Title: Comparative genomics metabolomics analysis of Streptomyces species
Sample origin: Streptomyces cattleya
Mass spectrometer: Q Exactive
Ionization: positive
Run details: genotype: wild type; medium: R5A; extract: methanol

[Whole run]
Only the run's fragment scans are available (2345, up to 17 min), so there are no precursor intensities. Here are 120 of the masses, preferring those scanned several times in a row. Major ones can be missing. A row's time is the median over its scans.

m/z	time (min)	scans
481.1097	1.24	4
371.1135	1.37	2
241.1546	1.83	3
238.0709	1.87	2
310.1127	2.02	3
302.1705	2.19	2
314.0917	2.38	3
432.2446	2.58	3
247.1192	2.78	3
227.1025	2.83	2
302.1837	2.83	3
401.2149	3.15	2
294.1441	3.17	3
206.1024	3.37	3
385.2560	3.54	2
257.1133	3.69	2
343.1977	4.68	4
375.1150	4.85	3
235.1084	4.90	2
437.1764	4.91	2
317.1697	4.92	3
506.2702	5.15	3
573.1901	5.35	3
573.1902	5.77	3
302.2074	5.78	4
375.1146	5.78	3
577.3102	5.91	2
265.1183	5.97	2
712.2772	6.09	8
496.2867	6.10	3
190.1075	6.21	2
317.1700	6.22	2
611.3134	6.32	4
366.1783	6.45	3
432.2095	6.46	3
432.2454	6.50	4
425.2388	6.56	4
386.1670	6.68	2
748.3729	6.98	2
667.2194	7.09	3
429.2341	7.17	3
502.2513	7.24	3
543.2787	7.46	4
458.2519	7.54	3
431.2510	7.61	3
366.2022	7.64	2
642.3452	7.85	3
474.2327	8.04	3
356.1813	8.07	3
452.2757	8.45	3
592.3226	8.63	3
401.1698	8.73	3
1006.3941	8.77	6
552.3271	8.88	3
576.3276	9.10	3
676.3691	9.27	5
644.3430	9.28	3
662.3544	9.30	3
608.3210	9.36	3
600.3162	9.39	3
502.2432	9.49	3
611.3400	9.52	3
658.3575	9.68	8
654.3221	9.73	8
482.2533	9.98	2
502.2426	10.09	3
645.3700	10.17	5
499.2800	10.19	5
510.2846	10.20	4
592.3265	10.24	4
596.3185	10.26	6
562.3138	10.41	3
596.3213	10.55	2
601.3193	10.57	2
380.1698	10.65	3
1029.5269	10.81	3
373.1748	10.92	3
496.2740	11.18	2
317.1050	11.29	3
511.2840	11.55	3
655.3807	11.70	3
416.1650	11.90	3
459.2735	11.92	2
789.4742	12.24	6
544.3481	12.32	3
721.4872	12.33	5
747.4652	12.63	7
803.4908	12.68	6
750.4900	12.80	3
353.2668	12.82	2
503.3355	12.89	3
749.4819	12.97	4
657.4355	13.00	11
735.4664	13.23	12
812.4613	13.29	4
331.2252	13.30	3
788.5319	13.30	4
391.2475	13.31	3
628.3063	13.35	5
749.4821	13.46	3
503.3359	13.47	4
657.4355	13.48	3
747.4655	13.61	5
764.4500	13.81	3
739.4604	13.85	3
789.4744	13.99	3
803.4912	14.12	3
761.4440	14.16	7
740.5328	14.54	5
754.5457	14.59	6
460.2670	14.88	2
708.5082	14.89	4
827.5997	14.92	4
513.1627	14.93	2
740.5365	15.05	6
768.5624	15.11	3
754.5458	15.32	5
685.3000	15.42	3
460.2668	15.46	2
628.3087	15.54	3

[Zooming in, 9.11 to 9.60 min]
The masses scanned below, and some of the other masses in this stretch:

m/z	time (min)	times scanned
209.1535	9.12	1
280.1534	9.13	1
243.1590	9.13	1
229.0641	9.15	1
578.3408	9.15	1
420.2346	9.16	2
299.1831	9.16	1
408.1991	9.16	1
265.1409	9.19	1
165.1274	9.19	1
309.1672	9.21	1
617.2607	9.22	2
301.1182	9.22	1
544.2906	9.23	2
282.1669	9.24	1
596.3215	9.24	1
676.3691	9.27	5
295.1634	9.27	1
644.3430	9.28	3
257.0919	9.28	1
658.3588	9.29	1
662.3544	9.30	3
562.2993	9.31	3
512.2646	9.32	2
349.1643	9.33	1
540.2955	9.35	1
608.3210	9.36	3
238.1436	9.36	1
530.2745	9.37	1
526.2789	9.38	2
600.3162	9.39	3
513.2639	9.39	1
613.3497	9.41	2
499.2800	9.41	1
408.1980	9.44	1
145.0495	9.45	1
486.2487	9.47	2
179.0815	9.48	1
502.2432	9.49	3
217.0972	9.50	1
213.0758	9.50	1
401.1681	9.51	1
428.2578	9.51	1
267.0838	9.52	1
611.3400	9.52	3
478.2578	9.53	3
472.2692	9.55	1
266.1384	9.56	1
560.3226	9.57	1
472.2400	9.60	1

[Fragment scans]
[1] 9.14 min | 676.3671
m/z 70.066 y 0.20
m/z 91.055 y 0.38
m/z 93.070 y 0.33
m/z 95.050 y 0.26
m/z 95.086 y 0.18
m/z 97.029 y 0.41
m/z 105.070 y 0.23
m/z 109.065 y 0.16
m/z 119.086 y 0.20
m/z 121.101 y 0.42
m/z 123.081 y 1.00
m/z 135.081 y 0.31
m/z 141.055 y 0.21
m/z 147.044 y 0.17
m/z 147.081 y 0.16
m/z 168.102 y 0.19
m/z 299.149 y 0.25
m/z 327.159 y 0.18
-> Peaks explained: 123.081 C8H11O+, 121.101 C9H13+, 97.029 C5H5O2+. The ion is C36H54NO11+.

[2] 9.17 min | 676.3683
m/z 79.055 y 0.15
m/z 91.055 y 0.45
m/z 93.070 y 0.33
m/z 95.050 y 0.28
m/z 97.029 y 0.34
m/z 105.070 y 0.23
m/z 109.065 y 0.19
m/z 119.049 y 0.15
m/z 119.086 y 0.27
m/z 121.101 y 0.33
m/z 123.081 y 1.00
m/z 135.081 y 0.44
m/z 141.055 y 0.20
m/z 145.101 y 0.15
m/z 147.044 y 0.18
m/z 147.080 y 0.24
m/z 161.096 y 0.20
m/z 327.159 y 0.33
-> Assigned ions: 135.081 C9H11O+, 123.081 C8H11O+, 91.055 C7H7+. The ion is C36H54NO11+.

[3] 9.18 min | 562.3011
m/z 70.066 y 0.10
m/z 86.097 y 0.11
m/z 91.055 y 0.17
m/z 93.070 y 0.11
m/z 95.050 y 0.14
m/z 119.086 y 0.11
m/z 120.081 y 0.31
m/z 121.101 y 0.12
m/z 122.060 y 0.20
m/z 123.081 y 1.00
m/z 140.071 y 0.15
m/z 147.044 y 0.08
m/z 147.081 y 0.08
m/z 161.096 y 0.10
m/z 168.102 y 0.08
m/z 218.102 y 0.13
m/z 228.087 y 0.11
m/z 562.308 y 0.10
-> The ion is C30H44NO9+. This ion alone may not settle the call.

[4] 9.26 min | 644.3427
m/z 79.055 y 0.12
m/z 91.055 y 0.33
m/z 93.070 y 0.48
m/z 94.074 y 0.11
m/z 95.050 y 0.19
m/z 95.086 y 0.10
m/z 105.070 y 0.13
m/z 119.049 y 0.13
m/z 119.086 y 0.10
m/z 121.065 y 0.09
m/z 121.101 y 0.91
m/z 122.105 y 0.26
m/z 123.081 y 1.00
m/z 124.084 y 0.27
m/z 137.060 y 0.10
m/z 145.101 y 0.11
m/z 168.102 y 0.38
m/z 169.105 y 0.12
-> Assigned product ions: 123.081 C8H11O+, 121.101 C9H13+, 93.070 C7H9+. The ion is C35H50NO10+.

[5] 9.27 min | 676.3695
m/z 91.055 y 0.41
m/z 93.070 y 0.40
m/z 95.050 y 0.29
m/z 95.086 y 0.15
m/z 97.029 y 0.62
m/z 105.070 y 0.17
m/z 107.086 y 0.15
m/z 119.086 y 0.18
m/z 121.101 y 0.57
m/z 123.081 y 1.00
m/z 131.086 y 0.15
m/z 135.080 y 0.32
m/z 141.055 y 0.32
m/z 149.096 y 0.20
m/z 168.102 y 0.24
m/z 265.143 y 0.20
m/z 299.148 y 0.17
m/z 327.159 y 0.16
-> Fragment formulas: 123.081 C8H11O+, 121.101 C9H13+, 97.029 C5H5O2+, 91.055 C7H7+. The ion is C36H54NO11+.

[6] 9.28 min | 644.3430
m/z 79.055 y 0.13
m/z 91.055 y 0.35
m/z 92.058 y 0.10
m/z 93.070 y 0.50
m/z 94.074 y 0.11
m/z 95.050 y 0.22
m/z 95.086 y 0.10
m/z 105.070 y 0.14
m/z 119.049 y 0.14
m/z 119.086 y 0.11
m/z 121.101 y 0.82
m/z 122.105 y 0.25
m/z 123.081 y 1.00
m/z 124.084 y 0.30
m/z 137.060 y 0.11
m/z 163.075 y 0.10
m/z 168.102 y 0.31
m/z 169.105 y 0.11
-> Assigned ions: 168.102 C9H14NO2+, 123.081 C8H11O+, 121.101 C9H13+, 95.050 C6H7O+, 93.070 C7H9+, 91.055 C7H7+. The ion is C35H50NO10+.

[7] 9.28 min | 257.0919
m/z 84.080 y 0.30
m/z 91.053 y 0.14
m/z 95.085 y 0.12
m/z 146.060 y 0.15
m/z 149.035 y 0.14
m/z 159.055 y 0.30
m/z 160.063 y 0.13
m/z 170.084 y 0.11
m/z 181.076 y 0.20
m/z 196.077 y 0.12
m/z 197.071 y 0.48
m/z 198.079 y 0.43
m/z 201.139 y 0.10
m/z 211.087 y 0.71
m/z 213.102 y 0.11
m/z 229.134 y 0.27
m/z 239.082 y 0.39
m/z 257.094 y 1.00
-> Peaks explained: 239.082 C14H11N2O2+, 211.087 C13H11N2O+, 197.071 C12H9N2O+, 181.076 C12H9N2+, 159.055 C9H7N2O+, 146.060 C9H8NO+. Ion C14H13N2O3+, likely [M+H]+ of C14H12N2O3; structure open.
Structure candidates for C14H12N2O3 [M+H]+, most likely first: 7-Hydroxy-beta-carboline-1-propionic acid, O=C(O)CCc1[nH]ccc2c1[nH]c1cc(=O)ccc12, p=37%; none of these, p=63%

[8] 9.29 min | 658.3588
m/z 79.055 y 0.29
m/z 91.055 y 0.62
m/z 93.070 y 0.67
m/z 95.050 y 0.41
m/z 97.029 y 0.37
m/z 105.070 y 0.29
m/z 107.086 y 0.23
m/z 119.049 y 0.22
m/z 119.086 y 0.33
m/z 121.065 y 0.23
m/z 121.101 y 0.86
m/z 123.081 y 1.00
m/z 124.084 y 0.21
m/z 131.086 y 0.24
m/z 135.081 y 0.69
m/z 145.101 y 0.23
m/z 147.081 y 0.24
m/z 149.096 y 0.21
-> Assigned ions: 123.081 C8H11O+, 121.101 C9H13+. The ion is C36H52NO10+.

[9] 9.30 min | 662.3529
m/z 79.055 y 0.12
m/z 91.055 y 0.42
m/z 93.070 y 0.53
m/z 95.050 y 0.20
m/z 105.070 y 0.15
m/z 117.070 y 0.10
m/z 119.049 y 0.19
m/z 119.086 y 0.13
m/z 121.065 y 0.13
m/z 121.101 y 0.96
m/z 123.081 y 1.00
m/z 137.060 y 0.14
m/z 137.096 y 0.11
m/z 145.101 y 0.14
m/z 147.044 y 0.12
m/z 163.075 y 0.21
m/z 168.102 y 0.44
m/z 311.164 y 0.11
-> The ion is C35H52NO11+. This ion alone may not settle the call.

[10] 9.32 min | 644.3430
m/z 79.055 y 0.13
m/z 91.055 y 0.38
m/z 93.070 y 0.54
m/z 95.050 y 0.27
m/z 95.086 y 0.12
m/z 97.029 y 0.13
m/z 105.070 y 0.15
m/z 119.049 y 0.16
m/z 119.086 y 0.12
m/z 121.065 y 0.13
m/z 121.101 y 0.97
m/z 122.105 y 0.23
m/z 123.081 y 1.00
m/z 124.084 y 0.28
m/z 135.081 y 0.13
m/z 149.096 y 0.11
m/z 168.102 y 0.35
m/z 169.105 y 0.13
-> Fragments: 168.102 C9H14NO2+, 123.081 C8H11O+, 121.101 C9H13+, 95.050 C6H7O+, 93.070 C7H9+, 91.055 C7H7+. The ion is C35H50NO10+.

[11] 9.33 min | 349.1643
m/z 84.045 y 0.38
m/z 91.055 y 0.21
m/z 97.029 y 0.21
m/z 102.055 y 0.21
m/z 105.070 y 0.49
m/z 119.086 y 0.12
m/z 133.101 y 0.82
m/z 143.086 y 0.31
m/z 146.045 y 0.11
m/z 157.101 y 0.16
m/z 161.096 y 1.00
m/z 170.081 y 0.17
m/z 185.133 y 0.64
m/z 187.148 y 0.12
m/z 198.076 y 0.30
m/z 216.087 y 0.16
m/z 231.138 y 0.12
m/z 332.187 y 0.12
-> Assigned product ions: 161.096 C11H13O+, 133.101 C10H13+. The ion is C19H25O6+.

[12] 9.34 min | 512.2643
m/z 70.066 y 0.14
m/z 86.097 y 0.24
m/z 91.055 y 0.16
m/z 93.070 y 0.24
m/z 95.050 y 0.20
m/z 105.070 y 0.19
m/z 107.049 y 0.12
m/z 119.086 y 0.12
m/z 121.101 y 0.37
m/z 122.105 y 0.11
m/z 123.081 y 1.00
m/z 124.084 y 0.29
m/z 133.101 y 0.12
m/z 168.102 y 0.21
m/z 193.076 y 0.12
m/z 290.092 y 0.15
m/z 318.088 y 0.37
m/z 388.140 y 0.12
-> Small ions: 123.081 C8H11O+, 121.101 C9H13+, 95.050 C6H7O+, 93.070 C7H9+, 86.097 C5H12N+. No confident formula. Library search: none.

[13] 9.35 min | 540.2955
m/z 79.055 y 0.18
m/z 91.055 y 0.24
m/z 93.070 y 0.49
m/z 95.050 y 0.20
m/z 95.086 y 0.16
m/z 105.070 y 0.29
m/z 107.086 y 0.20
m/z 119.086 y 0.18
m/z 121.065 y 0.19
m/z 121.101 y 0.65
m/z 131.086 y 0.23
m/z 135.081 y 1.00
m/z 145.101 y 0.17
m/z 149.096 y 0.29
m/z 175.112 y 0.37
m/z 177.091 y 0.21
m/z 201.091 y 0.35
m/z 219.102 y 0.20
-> Assigned product ions: 135.081 C9H11O+, 121.101 C9H13+. Best ion formula, uncertain: C31H42NO7+.

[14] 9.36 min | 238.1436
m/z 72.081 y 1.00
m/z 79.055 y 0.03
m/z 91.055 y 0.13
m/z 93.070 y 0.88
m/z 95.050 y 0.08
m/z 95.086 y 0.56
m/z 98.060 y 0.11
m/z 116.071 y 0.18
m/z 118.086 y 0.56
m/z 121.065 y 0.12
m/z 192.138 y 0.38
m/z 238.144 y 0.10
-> Precursor loses CH2O2 to 192.138. Assigned product ions: 118.086 C5H12NO2+, 93.070 C7H9+, 72.081 C4H10N+. Ion C13H20NO3+, likely [M+H]+ of C13H19NO3; structure open. Likely class: Carboxylic acids and derivatives.

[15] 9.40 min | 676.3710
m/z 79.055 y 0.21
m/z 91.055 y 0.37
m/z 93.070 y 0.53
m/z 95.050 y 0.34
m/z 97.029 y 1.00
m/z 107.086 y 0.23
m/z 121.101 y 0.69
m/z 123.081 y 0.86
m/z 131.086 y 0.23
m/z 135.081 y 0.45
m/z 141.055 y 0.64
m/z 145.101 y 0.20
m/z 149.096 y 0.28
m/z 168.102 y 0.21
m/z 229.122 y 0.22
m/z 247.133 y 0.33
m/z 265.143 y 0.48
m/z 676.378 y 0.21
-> Fragments: 141.055 C7H9O3+, 123.081 C8H11O+, 121.101 C9H13+, 97.029 C5H5O2+. The ion is C36H54NO11+.

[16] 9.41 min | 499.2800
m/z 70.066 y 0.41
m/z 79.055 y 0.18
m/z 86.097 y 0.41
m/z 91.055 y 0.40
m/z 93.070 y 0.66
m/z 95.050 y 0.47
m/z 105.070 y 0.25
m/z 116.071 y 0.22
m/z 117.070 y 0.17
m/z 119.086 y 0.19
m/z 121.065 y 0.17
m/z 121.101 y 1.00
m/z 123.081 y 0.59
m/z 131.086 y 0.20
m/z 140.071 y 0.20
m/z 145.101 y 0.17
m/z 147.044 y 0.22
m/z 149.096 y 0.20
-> Fragments: 123.081 C8H11O+, 121.101 C9H13+, 95.050 C6H7O+, 93.070 C7H9+. [M+H]+ of C28H38N2O6, probably FW-04-806, CC1=CC(C)CC(C)C(Cc2cnco2)OC(=O)C(C)=CC(C)CC(C)C(Cc2cnco2)OC1=O. Likely class: Macrolides and analogues.
Structure candidates for C28H38N2O6 [M+H]+, most likely first: FW-04-806, CC1=CC(C)CC(C)C(Cc2cnco2)OC(=O)C(C)=CC(C)CC(C)C(Cc2cnco2)OC1=O, p=79%; none of these, p=21%

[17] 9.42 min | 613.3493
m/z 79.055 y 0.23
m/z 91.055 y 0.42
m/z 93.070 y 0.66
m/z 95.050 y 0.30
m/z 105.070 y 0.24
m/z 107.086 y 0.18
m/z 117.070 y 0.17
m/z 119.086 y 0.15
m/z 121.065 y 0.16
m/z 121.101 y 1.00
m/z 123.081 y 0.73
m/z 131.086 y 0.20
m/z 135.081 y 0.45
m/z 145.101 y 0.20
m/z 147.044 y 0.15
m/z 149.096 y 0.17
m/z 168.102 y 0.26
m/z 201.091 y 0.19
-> Small ions: 135.081 C9H11O+, 123.081 C8H11O+, 121.101 C9H13+, 93.070 C7H9+, 91.055 C7H7+. No confident formula. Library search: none.

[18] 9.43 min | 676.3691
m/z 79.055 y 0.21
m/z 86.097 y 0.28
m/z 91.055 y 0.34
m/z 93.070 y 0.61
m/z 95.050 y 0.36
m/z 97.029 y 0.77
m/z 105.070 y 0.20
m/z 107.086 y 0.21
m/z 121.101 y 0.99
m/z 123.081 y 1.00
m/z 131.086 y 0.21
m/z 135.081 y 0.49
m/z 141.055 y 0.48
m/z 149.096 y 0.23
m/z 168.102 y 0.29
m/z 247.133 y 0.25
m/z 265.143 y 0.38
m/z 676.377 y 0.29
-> Assigned ions: 123.081 C8H11O+, 121.101 C9H13+. The ion is C36H54NO11+.

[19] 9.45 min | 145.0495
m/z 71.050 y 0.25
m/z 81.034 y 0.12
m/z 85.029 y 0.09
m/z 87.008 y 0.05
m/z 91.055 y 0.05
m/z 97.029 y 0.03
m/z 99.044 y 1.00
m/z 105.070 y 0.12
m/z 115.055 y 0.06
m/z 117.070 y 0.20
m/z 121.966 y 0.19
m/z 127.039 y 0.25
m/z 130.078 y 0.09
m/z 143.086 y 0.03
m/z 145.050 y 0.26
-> The ion is C6H9O4+.

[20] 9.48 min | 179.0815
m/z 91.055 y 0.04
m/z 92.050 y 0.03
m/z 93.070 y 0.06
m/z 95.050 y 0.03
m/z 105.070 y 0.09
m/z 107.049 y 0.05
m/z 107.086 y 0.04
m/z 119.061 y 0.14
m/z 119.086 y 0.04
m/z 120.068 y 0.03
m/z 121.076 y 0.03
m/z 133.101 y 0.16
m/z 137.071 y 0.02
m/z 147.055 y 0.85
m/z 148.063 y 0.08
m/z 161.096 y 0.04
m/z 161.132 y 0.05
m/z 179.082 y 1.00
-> The ion is C9H11N2O2+.

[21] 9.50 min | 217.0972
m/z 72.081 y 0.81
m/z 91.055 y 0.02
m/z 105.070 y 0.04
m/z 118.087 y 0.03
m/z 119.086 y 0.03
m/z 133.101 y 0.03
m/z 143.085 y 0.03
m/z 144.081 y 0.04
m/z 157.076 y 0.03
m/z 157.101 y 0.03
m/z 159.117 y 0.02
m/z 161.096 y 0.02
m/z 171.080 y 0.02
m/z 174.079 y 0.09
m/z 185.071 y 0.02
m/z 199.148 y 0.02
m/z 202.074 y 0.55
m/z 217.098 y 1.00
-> Peaks explained: 144.081 C10H10N+, 105.070 C8H9+. Ion C12H13N2O2+, likely [M+H]+ of C12H12N2O2; structure open.

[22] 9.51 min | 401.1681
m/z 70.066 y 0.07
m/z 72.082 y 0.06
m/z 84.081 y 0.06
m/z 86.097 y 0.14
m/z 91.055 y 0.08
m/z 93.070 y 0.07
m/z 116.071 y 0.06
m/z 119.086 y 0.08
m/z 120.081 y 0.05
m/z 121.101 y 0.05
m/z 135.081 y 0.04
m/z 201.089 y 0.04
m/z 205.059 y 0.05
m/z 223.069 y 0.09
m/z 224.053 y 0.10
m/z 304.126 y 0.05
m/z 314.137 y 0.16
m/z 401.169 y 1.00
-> Small ions: 119.086 C9H11+, 116.071 C5H10NO2+, 93.070 C7H9+, 91.055 C7H7+, 86.097 C5H12N+. Formula candidates: C19H26N2NaO6+ 0.22. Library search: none.

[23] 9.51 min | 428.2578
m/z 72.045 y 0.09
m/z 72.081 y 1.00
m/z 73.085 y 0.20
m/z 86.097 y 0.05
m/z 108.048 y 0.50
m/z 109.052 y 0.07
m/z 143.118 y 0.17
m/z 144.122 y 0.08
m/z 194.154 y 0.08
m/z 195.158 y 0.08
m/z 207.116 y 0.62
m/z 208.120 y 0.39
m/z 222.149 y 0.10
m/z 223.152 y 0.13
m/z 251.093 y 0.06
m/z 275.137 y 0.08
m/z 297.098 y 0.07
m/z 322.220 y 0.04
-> Fragments: 108.048 C3H10NOS+, 72.081 C4H10N+. Best ion formula, uncertain: C21H38N3O4S+.

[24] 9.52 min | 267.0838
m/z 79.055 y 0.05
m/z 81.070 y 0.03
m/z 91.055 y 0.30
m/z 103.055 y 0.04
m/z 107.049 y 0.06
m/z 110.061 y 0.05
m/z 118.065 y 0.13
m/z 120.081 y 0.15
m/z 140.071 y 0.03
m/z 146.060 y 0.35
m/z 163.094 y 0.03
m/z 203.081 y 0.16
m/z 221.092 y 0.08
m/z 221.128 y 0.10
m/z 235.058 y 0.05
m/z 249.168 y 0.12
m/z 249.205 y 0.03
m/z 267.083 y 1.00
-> Precursor loses CH4O to 235.058. Small ions: 120.081 C8H10N+, 118.065 C8H8N+, 110.061 C6H8NO+, 107.049 C7H7O+, 91.055 C7H7+. No confident formula. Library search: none.

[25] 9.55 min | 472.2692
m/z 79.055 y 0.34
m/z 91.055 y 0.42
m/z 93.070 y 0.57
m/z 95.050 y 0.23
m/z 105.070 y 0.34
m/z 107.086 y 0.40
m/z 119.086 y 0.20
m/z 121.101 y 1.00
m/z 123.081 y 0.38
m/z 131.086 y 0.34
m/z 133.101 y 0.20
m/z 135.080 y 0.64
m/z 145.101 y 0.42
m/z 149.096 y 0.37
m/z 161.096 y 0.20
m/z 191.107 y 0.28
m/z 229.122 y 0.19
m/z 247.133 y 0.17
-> Peaks explained: 145.101 C11H13+, 135.080 C9H11O+, 121.101 C9H13+, 93.070 C7H9+. The ion is C27H38NO6+.

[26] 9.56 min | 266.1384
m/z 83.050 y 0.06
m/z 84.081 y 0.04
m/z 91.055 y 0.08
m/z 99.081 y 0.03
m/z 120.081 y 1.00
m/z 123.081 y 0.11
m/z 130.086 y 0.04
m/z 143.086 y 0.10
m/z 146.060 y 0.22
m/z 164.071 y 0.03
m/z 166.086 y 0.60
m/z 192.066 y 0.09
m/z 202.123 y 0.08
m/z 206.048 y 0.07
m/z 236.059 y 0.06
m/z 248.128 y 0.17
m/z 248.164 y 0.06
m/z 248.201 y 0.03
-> Fragments: 166.086 C9H12NO2+, 120.081 C8H10N+. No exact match. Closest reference: 3-hydroxynonanoyl phenylalanine, CCCCCCC(O)CC(=O)NC(Cc1ccccc1)C(=O)O ([M+H]+ 322.2013), shifted by -56.0626 (-C4H8). Ion C14H20NO4+, neutral C14H19NO4. The formula is firmer than the structure.

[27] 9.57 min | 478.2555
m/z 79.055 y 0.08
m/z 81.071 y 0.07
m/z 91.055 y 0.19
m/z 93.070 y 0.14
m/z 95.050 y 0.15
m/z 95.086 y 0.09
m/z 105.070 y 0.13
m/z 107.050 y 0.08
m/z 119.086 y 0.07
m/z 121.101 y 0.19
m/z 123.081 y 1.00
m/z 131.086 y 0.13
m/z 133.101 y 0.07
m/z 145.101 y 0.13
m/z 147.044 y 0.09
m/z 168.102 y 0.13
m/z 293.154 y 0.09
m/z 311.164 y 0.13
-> Small ions: 123.081 C8H11O+, 121.101 C9H13+, 95.050 C6H7O+, 93.070 C7H9+, 91.055 C7H7+. No confident formula. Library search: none.

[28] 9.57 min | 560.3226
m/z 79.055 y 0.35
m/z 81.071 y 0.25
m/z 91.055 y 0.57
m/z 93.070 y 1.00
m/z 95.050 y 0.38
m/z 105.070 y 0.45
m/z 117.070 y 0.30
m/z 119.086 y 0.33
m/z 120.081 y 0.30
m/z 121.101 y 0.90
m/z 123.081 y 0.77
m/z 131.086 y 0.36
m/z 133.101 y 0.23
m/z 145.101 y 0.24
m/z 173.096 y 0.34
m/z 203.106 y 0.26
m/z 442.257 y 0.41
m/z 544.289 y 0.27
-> Small ions: 123.081 C8H11O+, 121.101 C9H13+, 105.070 C8H9+, 93.070 C7H9+, 91.055 C7H7+. Formula candidates: C31H46NO8+ 0.39. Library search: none.

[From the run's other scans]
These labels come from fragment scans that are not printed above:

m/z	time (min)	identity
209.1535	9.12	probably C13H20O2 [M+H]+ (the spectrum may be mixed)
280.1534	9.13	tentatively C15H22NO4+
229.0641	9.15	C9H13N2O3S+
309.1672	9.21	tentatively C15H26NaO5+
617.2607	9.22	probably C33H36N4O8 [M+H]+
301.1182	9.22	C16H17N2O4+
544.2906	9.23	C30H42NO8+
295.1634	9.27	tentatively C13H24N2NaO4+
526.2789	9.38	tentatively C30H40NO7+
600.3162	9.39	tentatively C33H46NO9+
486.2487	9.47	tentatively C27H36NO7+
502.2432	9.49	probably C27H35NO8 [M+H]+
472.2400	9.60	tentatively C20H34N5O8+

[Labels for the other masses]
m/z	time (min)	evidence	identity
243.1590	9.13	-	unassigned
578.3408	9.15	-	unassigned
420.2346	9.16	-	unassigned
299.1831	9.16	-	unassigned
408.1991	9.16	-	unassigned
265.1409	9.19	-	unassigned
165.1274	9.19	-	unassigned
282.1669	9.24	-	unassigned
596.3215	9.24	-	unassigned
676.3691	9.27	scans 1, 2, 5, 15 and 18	C36H54NO11+
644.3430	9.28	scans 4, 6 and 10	C35H50NO10+
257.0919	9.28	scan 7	probably C14H12N2O3 [M+H]+
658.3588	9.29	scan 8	C36H52NO10+
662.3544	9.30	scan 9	probably C35H52NO11+
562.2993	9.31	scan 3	probably C30H44NO9+
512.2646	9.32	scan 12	unassigned
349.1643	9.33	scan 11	C19H25O6+
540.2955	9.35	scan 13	tentatively C31H42NO7+
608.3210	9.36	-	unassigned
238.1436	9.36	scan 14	probably C13H19NO3 [M+H]+
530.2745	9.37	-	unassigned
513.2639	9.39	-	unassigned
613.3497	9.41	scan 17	unassigned
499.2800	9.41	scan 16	likely FW-04-806, C28H38N2O6 [M+H]+
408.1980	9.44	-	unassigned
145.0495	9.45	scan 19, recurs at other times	C6H9O4+ (perhaps background, or a peak's tail)
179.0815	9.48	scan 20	C9H11N2O2+
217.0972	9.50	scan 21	probably C12H12N2O2 [M+H]+
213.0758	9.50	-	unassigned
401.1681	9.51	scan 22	unassigned
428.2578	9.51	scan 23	tentatively C21H38N3O4S+
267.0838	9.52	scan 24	unassigned
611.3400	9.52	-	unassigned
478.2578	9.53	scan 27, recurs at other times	unassigned (perhaps background, or a peak's tail)
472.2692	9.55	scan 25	C27H38NO6+
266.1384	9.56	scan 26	probably C14H19NO4 [M+H]+
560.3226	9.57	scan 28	unassigned